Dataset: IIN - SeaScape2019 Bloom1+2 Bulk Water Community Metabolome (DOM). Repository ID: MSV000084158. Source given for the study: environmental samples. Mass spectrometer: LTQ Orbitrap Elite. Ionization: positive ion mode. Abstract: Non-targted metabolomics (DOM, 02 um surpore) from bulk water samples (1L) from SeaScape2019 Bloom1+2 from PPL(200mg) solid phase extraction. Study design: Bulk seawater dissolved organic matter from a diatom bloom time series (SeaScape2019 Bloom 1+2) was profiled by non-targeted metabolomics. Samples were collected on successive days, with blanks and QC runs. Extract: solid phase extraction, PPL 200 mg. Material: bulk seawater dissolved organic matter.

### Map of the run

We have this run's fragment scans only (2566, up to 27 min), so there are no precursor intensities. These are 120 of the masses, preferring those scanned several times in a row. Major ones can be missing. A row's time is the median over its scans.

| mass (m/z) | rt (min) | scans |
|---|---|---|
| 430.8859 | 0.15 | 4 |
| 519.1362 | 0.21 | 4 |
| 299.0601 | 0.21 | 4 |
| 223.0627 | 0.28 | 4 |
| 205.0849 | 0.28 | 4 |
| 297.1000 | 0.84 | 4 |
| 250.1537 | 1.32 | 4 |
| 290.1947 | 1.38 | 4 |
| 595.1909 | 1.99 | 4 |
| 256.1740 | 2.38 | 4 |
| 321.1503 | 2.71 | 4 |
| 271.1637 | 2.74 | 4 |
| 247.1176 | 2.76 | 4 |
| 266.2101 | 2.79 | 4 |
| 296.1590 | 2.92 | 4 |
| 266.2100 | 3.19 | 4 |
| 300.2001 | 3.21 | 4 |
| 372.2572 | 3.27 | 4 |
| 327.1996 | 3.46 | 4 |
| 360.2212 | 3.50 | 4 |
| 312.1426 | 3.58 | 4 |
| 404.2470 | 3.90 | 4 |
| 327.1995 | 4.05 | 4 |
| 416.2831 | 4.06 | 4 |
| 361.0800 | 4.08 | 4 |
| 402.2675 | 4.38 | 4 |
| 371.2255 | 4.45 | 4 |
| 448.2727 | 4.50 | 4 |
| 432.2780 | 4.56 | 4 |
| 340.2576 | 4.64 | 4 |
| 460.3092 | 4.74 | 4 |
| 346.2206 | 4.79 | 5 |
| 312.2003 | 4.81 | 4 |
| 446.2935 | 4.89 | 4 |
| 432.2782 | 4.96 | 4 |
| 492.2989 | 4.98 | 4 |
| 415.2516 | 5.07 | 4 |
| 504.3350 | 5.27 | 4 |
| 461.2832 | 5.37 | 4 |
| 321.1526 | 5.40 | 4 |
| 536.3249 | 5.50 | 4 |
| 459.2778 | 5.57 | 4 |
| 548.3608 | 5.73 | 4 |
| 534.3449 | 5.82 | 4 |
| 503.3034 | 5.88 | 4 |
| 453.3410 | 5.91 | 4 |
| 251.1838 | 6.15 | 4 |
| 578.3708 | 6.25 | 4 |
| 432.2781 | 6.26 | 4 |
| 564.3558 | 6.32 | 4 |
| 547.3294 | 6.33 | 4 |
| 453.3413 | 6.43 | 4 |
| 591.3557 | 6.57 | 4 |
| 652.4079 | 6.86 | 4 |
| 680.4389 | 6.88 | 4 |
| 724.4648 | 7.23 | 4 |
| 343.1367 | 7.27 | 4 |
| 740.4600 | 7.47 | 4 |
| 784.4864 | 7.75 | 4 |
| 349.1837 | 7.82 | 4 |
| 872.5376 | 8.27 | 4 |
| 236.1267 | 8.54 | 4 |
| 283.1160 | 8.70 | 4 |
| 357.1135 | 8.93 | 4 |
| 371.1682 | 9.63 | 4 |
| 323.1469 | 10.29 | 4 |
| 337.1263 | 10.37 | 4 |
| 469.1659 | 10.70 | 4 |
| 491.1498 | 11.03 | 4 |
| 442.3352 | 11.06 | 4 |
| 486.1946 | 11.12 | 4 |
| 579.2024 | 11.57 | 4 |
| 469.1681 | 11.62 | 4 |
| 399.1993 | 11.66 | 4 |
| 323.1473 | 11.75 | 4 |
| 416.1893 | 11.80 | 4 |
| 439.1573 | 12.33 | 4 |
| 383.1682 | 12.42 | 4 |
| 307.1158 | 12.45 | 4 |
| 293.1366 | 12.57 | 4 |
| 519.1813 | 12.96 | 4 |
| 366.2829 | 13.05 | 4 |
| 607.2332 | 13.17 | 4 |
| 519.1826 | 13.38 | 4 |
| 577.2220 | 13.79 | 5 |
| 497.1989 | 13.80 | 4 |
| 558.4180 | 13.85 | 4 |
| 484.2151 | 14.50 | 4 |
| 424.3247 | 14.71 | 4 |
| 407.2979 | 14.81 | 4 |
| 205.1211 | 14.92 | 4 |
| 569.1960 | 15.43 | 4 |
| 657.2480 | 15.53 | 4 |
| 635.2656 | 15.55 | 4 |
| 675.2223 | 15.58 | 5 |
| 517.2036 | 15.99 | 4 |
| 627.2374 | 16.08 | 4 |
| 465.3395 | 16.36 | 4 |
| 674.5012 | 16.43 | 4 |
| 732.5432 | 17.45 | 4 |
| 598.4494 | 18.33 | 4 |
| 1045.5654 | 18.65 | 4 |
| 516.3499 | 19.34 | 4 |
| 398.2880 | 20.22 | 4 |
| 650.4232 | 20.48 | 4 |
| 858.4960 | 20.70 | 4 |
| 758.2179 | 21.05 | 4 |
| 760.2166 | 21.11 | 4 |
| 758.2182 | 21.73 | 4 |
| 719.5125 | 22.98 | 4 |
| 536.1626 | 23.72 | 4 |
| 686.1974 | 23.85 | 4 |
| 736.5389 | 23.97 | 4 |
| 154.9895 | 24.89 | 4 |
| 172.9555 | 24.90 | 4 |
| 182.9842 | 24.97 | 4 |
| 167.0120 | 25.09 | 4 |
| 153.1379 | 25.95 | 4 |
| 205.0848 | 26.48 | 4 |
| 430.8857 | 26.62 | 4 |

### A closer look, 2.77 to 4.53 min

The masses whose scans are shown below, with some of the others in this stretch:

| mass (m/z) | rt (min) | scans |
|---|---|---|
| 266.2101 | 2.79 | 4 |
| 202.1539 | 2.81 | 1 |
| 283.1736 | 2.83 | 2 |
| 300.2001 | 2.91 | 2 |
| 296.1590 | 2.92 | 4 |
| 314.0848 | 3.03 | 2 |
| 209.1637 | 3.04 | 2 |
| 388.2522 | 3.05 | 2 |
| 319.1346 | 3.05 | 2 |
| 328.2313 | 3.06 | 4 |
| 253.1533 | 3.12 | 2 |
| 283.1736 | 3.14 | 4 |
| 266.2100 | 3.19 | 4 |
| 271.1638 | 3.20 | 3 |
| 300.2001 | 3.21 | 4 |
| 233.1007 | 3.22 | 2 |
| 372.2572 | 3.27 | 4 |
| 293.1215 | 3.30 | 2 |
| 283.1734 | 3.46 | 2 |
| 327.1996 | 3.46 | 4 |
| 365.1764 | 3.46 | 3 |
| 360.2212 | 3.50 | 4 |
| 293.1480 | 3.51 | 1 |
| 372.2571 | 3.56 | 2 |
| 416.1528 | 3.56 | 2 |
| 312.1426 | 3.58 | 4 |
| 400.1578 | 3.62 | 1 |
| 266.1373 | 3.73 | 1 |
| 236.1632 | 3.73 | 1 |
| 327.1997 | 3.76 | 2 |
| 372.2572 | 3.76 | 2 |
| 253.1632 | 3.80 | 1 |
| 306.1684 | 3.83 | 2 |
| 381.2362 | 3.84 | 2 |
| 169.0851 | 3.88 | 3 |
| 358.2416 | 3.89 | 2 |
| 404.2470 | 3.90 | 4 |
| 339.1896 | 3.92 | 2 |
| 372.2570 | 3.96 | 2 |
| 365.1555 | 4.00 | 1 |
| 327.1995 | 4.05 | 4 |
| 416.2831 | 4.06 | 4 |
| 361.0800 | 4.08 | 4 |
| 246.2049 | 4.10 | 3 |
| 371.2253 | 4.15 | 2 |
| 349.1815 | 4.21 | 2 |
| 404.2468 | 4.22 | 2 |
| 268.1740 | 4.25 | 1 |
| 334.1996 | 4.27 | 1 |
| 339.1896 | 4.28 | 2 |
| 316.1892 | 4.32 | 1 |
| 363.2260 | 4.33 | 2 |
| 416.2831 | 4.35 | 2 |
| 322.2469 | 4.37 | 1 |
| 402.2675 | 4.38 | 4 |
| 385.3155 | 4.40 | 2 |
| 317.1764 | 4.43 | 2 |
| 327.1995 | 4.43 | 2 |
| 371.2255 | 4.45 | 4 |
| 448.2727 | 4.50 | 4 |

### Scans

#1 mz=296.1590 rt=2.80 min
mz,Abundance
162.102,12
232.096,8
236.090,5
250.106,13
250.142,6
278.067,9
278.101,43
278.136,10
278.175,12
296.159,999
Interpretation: Best ion formula, uncertain: C14H22N3O4+. Another ion of the same compound would help confirm this.

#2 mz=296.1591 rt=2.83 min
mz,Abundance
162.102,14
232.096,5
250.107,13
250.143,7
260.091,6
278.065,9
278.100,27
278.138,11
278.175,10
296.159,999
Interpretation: Best ion formula, uncertain: C14H22N3O4+. Another ion of the same compound would help confirm this.

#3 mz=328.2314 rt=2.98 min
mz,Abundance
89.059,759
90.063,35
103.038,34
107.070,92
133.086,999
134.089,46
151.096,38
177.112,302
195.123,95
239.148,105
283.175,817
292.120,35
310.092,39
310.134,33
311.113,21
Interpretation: [M+NH4]+ of C14H30O7; best candidate, uncertain: CCOCCOCCOCCOCCOCCOCCO. Class: Organooxygen compounds.
Structure candidates for C14H30O7 [M+NH4]+, most likely first:
CCOCCOCCOCCOCCOCCOCCO 0.62
something else 0.38
Annotated peaks:
89.059: C4H9O2+
107.070: C4H11O3+
133.086: C6H13O3+
177.112: C8H17O4+
195.123: C8H19O5+
239.148: C10H23O6+
283.175: C12H27O7+

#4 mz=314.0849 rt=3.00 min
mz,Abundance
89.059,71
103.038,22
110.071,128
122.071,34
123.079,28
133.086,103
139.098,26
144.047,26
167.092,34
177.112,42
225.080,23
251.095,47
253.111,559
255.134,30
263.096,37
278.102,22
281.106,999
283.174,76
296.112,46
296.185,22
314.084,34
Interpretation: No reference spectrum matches. No confident formula. Low-mass fragments fit 133.086 C6H13O3+, 110.071 C5H8N3+, 89.059 C4H9O2+.

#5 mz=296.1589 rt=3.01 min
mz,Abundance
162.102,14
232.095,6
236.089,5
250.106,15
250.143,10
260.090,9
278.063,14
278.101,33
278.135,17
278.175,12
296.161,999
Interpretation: Best ion formula, uncertain: C14H22N3O4+. Another ion of the same compound would help confirm this.

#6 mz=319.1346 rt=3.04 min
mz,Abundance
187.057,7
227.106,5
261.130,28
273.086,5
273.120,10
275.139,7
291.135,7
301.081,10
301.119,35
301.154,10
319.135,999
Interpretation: Likely calcium adduct ion: CaC12H27N2O3S+.

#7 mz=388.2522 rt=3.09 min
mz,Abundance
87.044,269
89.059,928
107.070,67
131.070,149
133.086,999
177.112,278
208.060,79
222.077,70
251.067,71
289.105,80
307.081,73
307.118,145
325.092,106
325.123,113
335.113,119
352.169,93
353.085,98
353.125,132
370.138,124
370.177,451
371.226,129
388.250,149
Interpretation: Likely Octaethylene glycol, OCCOCCOCCOCCOCCOCCOCCOCCO or a close isomer (C16H34O9, [M+NH4]+).
Structure candidates for C16H34O9 [M+NH4]+, most likely first:
Octaethylene glycol, OCCOCCOCCOCCOCCOCCOCCOCCO 0.40
something else 0.60
Annotated peaks:
87.044: C4H7O2+
89.059: C4H9O2+
107.070: C4H11O3+
131.070: C6H11O3+
133.086: C6H13O3+
177.112: C8H17O4+
371.226: C16H35O9+
388.250: precursor

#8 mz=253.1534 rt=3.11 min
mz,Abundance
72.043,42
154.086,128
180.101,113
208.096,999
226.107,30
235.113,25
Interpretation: Likely formula C13H20N2O3 ([M+H]+, ion C13H21N2O3+).
Structure candidates for C13H20N2O3 [M+H]+, most likely first:
COc1ccc(OC(=O)N(C)C)c(CN(C)C)c1 0.06
COc1ccc(CN(C)C)c(OC(=O)N(C)C)c1 0.04
something else 0.90
Annotated peaks:
154.086: C8H12NO2+
180.101: C10H14NO2+
208.096: C11H14NO3+

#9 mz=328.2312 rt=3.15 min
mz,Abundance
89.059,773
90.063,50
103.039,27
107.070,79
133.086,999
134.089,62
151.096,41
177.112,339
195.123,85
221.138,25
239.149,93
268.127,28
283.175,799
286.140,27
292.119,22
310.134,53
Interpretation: [M+NH4]+ of C14H30O7; best candidate, uncertain: CCOCCOCCOCCOCCOCCOCCO. Class: Organooxygen compounds.
Structure candidates for C14H30O7 [M+NH4]+, most likely first:
CCOCCOCCOCCOCCOCCOCCO 0.62
something else 0.38
Annotated peaks:
89.059: C4H9O2+
107.070: C4H11O3+
133.086: C6H13O3+
151.096: C6H15O4+
177.112: C8H17O4+
195.123: C8H19O5+
239.149: C10H23O6+
283.175: C12H27O7+

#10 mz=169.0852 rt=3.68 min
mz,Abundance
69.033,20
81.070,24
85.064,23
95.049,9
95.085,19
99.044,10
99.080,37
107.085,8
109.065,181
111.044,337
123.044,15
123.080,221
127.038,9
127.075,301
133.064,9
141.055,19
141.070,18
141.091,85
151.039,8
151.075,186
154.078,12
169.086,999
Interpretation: Ion formula C9H13O3+; adduct and structure open.
Annotated peaks:
69.033: C4H5O+
81.070: C6H9+
85.064: C5H9O+
95.085: C7H11+
99.080: C6H11O+
109.065: C7H9O+
111.044: C6H7O2+
123.044: C7H7O2+
123.080: C8H11O+
127.075: C7H11O2+
141.055: C7H9O3+
141.091: C8H13O2+
151.075: C9H11O2+
169.086: precursor

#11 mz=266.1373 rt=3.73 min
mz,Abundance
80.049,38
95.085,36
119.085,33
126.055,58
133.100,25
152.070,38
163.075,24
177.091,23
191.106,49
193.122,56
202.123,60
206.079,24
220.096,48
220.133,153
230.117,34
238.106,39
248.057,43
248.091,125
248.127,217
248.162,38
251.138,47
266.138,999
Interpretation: Ion formula C14H20NO4+; adduct and structure open.
Annotated peaks:
80.049: C5H6N+
95.085: C7H11+
119.085: C9H11+
126.055: C6H8NO2+
133.100: C10H13+
152.070: C8H10NO2+
163.075: C10H11O2+
177.091: C11H13O2+
191.106: C12H15O2+
193.122: C12H17O2+
202.123: C13H16NO+
220.096: C12H14NO3+
220.133: C13H18NO2+
230.117: C14H16NO2+
238.106: C12H16NO4+
248.127: C14H18NO3+
266.138: precursor

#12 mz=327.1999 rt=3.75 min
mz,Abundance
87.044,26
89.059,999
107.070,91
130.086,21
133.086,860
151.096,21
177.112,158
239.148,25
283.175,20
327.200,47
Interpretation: heptaethylene glycol, OCCOCCOCCOCCOCCOCCOCCO; C14H30O8, [M+H]+. No standard was run.
Structure candidates for C14H30O8 [M+H]+, most likely first:
heptaethylene glycol, OCCOCCOCCOCCOCCOCCOCCO 0.97
something else 0.03
Annotated peaks:
89.059: C4H9O2+ (*CCOCCO)
107.070: C4H11O3+ (*OCCOCCO)
133.086: C6H13O3+ (*CCOCCOCCO)
177.112: C8H17O4+ (*CCOCCOCCOCCO)
327.200: precursor

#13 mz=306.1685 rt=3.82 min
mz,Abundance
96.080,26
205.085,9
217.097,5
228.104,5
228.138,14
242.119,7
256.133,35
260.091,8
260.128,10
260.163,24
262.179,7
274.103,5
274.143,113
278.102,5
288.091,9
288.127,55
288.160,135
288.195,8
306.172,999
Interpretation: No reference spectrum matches. No confident formula. Mass differences fit CH4O to 274.143, CH2O2 to 260.163. Low-mass fragments fit 96.080 C6H10N+.

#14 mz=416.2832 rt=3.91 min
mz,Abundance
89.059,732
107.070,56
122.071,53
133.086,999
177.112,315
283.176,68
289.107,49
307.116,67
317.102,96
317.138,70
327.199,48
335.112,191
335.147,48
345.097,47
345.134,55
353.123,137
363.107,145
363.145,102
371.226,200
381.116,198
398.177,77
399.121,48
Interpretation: Likely formula C18H38O9 ([M+NH4]+, ion C18H42NO9+). Class: Organooxygen compounds.
Annotated peaks:
89.059: C4H9O2+
107.070: C4H11O3+
133.086: C6H13O3+
177.112: C8H17O4+
327.199: C14H31O8+
371.226: C16H35O9+

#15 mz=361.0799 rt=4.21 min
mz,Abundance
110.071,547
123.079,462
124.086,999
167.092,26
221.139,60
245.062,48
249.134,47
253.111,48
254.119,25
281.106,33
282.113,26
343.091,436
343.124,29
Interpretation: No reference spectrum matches. No confident formula. Low-mass fragments fit 124.086 C6H10N3+, 110.071 C5H8N3+. Commonly read as 110.071 (histidine immonium), though other structures fit.

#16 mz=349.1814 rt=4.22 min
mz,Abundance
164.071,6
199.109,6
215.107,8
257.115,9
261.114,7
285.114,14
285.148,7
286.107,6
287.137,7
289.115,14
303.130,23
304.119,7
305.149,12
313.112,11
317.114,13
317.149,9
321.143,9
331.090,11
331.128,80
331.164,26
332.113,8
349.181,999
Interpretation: Ion formula C14H30NaO8+; adduct and structure open. Another ion of the same compound would help confirm this.

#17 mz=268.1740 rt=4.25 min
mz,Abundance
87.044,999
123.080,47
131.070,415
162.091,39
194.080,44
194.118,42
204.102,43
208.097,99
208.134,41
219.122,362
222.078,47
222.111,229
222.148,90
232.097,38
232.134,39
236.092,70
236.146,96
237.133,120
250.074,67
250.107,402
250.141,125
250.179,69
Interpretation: Likely formula C11H22O6 ([M+NH4]+, ion C11H26NO6+). This scan alone may not settle the call.
Annotated peaks:
87.044: C4H7O2+
123.080: C8H11O+
131.070: C6H11O3+
219.122: C10H19O5+
237.133: C10H21O6+

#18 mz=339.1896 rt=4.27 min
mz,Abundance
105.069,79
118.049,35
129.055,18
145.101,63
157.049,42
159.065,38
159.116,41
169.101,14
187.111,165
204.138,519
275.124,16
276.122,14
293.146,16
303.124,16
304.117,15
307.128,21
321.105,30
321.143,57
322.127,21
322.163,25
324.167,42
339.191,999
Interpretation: Level 4: C17H26N2O5 | [M+H]+.
Annotated peaks:
105.069: C8H9+
118.049: C4H8NO3+
145.101: C11H13+
157.049: C7H9O4+
159.065: C7H11O4+
159.116: C12H15+
187.111: C13H15O+
204.138: C13H18NO+
322.163: C17H24NO5+
339.191: precursor

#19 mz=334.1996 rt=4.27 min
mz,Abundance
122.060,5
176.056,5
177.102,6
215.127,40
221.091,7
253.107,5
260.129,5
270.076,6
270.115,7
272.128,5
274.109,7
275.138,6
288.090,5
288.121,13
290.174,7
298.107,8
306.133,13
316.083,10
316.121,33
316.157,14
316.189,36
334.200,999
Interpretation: [M+H]+ of C19H27NO4; best candidate, uncertain: Drotebanol, COc1ccc2c(c1OC)C13CCN(C)C(C2)C1(O)CCC(O)C3.

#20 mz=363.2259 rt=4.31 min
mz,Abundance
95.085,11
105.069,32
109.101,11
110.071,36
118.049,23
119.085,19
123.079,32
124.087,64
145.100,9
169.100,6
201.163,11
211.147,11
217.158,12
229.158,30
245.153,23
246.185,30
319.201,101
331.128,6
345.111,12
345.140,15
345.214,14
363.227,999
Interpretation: Best ion formula, uncertain: C20H31N2O4+. This scan alone may not settle the call.
Annotated peaks:
95.085: C7H11+
105.069: C8H9+
109.101: C8H13+
118.049: C4H8NO3+
119.085: C9H11+
145.100: C11H13+
169.100: C13H13+
201.163: C15H21+
211.147: C16H19+
217.158: C15H21O+
229.158: C16H21O+
245.153: C16H21O2+
246.185: C16H24NO+
319.201: C18H27N2O3+
363.227: precursor

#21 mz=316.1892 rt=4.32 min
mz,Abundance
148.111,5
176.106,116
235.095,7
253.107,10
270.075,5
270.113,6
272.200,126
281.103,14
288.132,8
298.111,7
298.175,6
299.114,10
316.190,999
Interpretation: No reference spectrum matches. Formula candidates: C19H26NO3+, score 0.91. Top candidate: [M+H]+ of C19H25NO3. If C19H26NO3+: assigned product ions: 272.200 C18H26NO+, 176.106 C11H14NO+, 148.111 C10H14N+. Mass differences fit CO2 to 272.200.

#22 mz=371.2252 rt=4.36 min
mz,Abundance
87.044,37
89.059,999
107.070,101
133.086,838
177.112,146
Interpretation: Ion formula C16H35O9+; adduct and structure open. Class: Organooxygen compounds.
Annotated peaks:
89.059: C4H9O2+
107.070: C4H11O3+
133.086: C6H13O3+
177.112: C8H17O4+

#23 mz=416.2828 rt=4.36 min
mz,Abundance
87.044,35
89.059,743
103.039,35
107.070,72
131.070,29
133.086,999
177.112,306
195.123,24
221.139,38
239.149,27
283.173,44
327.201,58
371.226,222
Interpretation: Likely formula C18H38O9 ([M+NH4]+, ion C18H42NO9+).
Structure candidates for C18H38O9 [M+NH4]+, most likely first:
3,6,9,12,15,18,21,24-octaoxahexacosan-1-ol, CCOCCOCCOCCOCCOCCOCCOCCOCCO 0.41
something else 0.59
Annotated peaks:
89.059: C4H9O2+
107.070: C4H11O3+
133.086: C6H13O3+
177.112: C8H17O4+
283.173: C12H27O7+
327.201: C14H31O8+
371.226: C16H35O9+

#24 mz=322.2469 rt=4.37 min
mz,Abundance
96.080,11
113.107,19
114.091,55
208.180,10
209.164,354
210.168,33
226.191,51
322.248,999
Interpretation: Best ion formula, uncertain: C18H32N3O2+.
Annotated peaks:
113.107: C6H13N2+
114.091: C6H12NO+
209.164: C12H21N2O+
226.191: C12H24N3O+
322.248: precursor

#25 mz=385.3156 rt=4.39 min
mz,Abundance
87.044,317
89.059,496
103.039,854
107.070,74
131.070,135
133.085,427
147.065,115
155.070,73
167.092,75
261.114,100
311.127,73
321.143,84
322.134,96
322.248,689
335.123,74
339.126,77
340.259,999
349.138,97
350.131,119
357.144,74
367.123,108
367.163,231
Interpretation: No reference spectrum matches. No confident formula. Mass differences fit C2H7N to 340.259. Low-mass fragments fit 167.092 C7H11N4O+, 155.070 C8H11O3+, 147.065 C6H11O4+, 133.085 C6H13O3+, 131.070 C6H11O3+, 107.070 C4H11O3+, 103.039 C4H7O3+, 89.059 C4H9O2+, 87.044 C4H7O2+. Commonly read as 133.085 (polyethylene glycol unit), 89.059 (polyethylene glycol unit), though other structures fit.

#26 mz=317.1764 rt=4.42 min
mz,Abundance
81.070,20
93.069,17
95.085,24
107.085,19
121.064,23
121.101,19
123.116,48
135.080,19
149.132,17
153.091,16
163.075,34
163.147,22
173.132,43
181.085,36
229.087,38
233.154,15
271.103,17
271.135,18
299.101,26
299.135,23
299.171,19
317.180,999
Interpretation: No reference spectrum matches. No confident formula. Mass differences fit C2H6O to 271.135. Low-mass fragments fit 173.132 C13H17+, 163.147 C12H19+, 153.091 C9H13O2+, 149.132 C11H17+, 123.116 C9H15+, 121.101 C9H13+, 107.085 C8H11+, 95.085 C7H11+, 93.069 C7H9+, 81.070 C6H9+.

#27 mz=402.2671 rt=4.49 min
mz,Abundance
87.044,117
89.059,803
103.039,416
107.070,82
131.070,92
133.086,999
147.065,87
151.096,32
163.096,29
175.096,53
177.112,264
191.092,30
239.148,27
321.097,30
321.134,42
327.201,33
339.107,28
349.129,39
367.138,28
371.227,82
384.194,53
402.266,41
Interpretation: [M+NH4]+ of C17H36O9; best candidate, uncertain: COCCOCCOCCOCCOCCOCCOCCOCCO.
Structure candidates for C17H36O9 [M+NH4]+, most likely first:
COCCOCCOCCOCCOCCOCCOCCOCCO 0.56
something else 0.44
Annotated peaks:
87.044: C4H7O2+
89.059: C4H9O2+
103.039: C4H7O3+
107.070: C4H11O3+
131.070: C6H11O3+
133.086: C6H13O3+
147.065: C6H11O4+
175.096: C8H15O4+
177.112: C8H17O4+
371.227: C16H35O9+
402.266: precursor

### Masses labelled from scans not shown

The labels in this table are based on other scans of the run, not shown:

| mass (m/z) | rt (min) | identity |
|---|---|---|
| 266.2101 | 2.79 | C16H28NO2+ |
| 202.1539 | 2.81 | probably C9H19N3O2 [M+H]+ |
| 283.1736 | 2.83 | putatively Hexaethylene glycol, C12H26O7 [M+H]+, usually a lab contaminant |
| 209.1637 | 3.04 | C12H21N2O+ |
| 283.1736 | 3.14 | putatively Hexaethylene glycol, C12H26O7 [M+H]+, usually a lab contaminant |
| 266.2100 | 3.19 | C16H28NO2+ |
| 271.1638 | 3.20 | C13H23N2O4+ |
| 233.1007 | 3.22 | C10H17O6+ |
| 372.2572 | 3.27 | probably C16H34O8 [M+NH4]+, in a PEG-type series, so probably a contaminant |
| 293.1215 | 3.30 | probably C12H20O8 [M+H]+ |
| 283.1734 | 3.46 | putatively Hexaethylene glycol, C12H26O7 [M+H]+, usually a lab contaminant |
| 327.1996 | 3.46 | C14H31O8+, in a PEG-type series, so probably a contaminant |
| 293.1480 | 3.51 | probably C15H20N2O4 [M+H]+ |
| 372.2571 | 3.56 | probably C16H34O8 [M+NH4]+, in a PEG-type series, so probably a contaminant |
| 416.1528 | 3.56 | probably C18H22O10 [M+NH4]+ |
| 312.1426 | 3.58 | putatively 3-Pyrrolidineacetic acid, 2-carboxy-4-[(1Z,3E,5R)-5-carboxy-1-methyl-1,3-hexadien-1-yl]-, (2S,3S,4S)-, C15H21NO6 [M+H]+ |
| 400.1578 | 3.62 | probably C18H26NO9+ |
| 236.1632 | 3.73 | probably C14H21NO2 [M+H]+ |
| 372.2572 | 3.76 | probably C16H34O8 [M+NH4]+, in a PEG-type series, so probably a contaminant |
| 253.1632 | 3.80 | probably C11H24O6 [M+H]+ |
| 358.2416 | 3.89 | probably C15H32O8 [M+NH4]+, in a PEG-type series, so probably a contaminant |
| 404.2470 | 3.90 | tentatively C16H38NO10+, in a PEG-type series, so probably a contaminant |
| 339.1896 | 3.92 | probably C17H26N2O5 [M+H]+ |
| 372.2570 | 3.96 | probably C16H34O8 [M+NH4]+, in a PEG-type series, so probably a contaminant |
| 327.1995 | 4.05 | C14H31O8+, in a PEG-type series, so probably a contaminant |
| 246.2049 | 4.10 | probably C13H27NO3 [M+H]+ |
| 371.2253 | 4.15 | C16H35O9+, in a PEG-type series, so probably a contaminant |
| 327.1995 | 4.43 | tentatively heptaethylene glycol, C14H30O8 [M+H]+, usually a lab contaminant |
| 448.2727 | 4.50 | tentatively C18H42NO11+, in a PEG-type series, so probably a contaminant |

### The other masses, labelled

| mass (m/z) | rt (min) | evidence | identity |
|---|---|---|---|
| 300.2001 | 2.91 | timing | probably [M+NH4]+ of the molecule that gives 283.1736 (putatively Hexaethylene glycol), usually a lab contaminant |
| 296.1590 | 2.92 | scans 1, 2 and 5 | tentatively C14H22N3O4+ |
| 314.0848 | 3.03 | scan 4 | not assigned |
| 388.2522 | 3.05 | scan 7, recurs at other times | likely Octaethylene glycol or an isomer, C16H34O9 [M+NH4]+, usually a lab contaminant (perhaps background, or a peak's tail) |
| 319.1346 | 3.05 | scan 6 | probably a calcium adduct ion |
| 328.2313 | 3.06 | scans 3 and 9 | tentatively CCOCCOCCOCCOCCOCCOCCO, C14H30O7 [M+NH4]+, usually a lab contaminant |
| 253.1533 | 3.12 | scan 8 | probably C13H20N2O3 [M+H]+ |
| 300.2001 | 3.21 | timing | probably [M+NH4]+ of the molecule that gives 283.1736 (putatively Hexaethylene glycol), usually a lab contaminant |
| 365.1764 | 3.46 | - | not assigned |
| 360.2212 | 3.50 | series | probably a PEG-type polymer or detergent, in a series with steps of C2H4O |
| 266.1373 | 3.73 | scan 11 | C14H20NO4+ |
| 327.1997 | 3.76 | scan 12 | heptaethylene glycol, C14H30O8 [M+H]+, usually a lab contaminant |
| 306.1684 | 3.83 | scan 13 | not assigned |
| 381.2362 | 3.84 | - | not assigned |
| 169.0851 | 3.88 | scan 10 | C9H13O3+ |
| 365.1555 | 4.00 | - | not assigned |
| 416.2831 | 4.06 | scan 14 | probably C18H38O9 [M+NH4]+, in a PEG-type series, so probably a contaminant |
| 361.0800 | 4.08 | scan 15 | not assigned |
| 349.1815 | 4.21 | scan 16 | probably C14H30NaO8+ |
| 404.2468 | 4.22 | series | probably a PEG-type polymer or detergent, in a series with steps of C2H4O |
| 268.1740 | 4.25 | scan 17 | probably C11H22O6 [M+NH4]+ |
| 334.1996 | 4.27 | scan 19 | tentatively Drotebanol, C19H27NO4 [M+H]+ |
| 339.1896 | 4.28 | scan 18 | probably C17H26N2O5 [M+H]+ |
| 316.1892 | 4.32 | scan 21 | not assigned |
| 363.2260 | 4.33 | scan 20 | tentatively C20H31N2O4+ |
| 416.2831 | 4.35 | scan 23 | probably C18H38O9 [M+NH4]+, in a PEG-type series, so probably a contaminant |
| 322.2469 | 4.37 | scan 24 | tentatively C18H32N3O2+ |
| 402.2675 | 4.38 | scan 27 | tentatively COCCOCCOCCOCCOCCOCCOCCOCCO, C17H36O9 [M+NH4]+, usually a lab contaminant |
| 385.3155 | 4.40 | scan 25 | not assigned |
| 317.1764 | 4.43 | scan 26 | not assigned |
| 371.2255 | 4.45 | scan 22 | C16H35O9+, in a PEG-type series, so probably a contaminant |

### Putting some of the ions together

- At 2.83 min, 2 masses probably come from one molecule, putatively Hexaethylene glycol (C12H26O7), usually a lab contaminant: 283.1736 [M+H]+ and 300.2001 [M+NH4]+.
- At 3.14 min, 2 masses probably come from one molecule, putatively Hexaethylene glycol (C12H26O7), usually a lab contaminant: 283.1736 [M+H]+ and 300.2001 [M+NH4]+.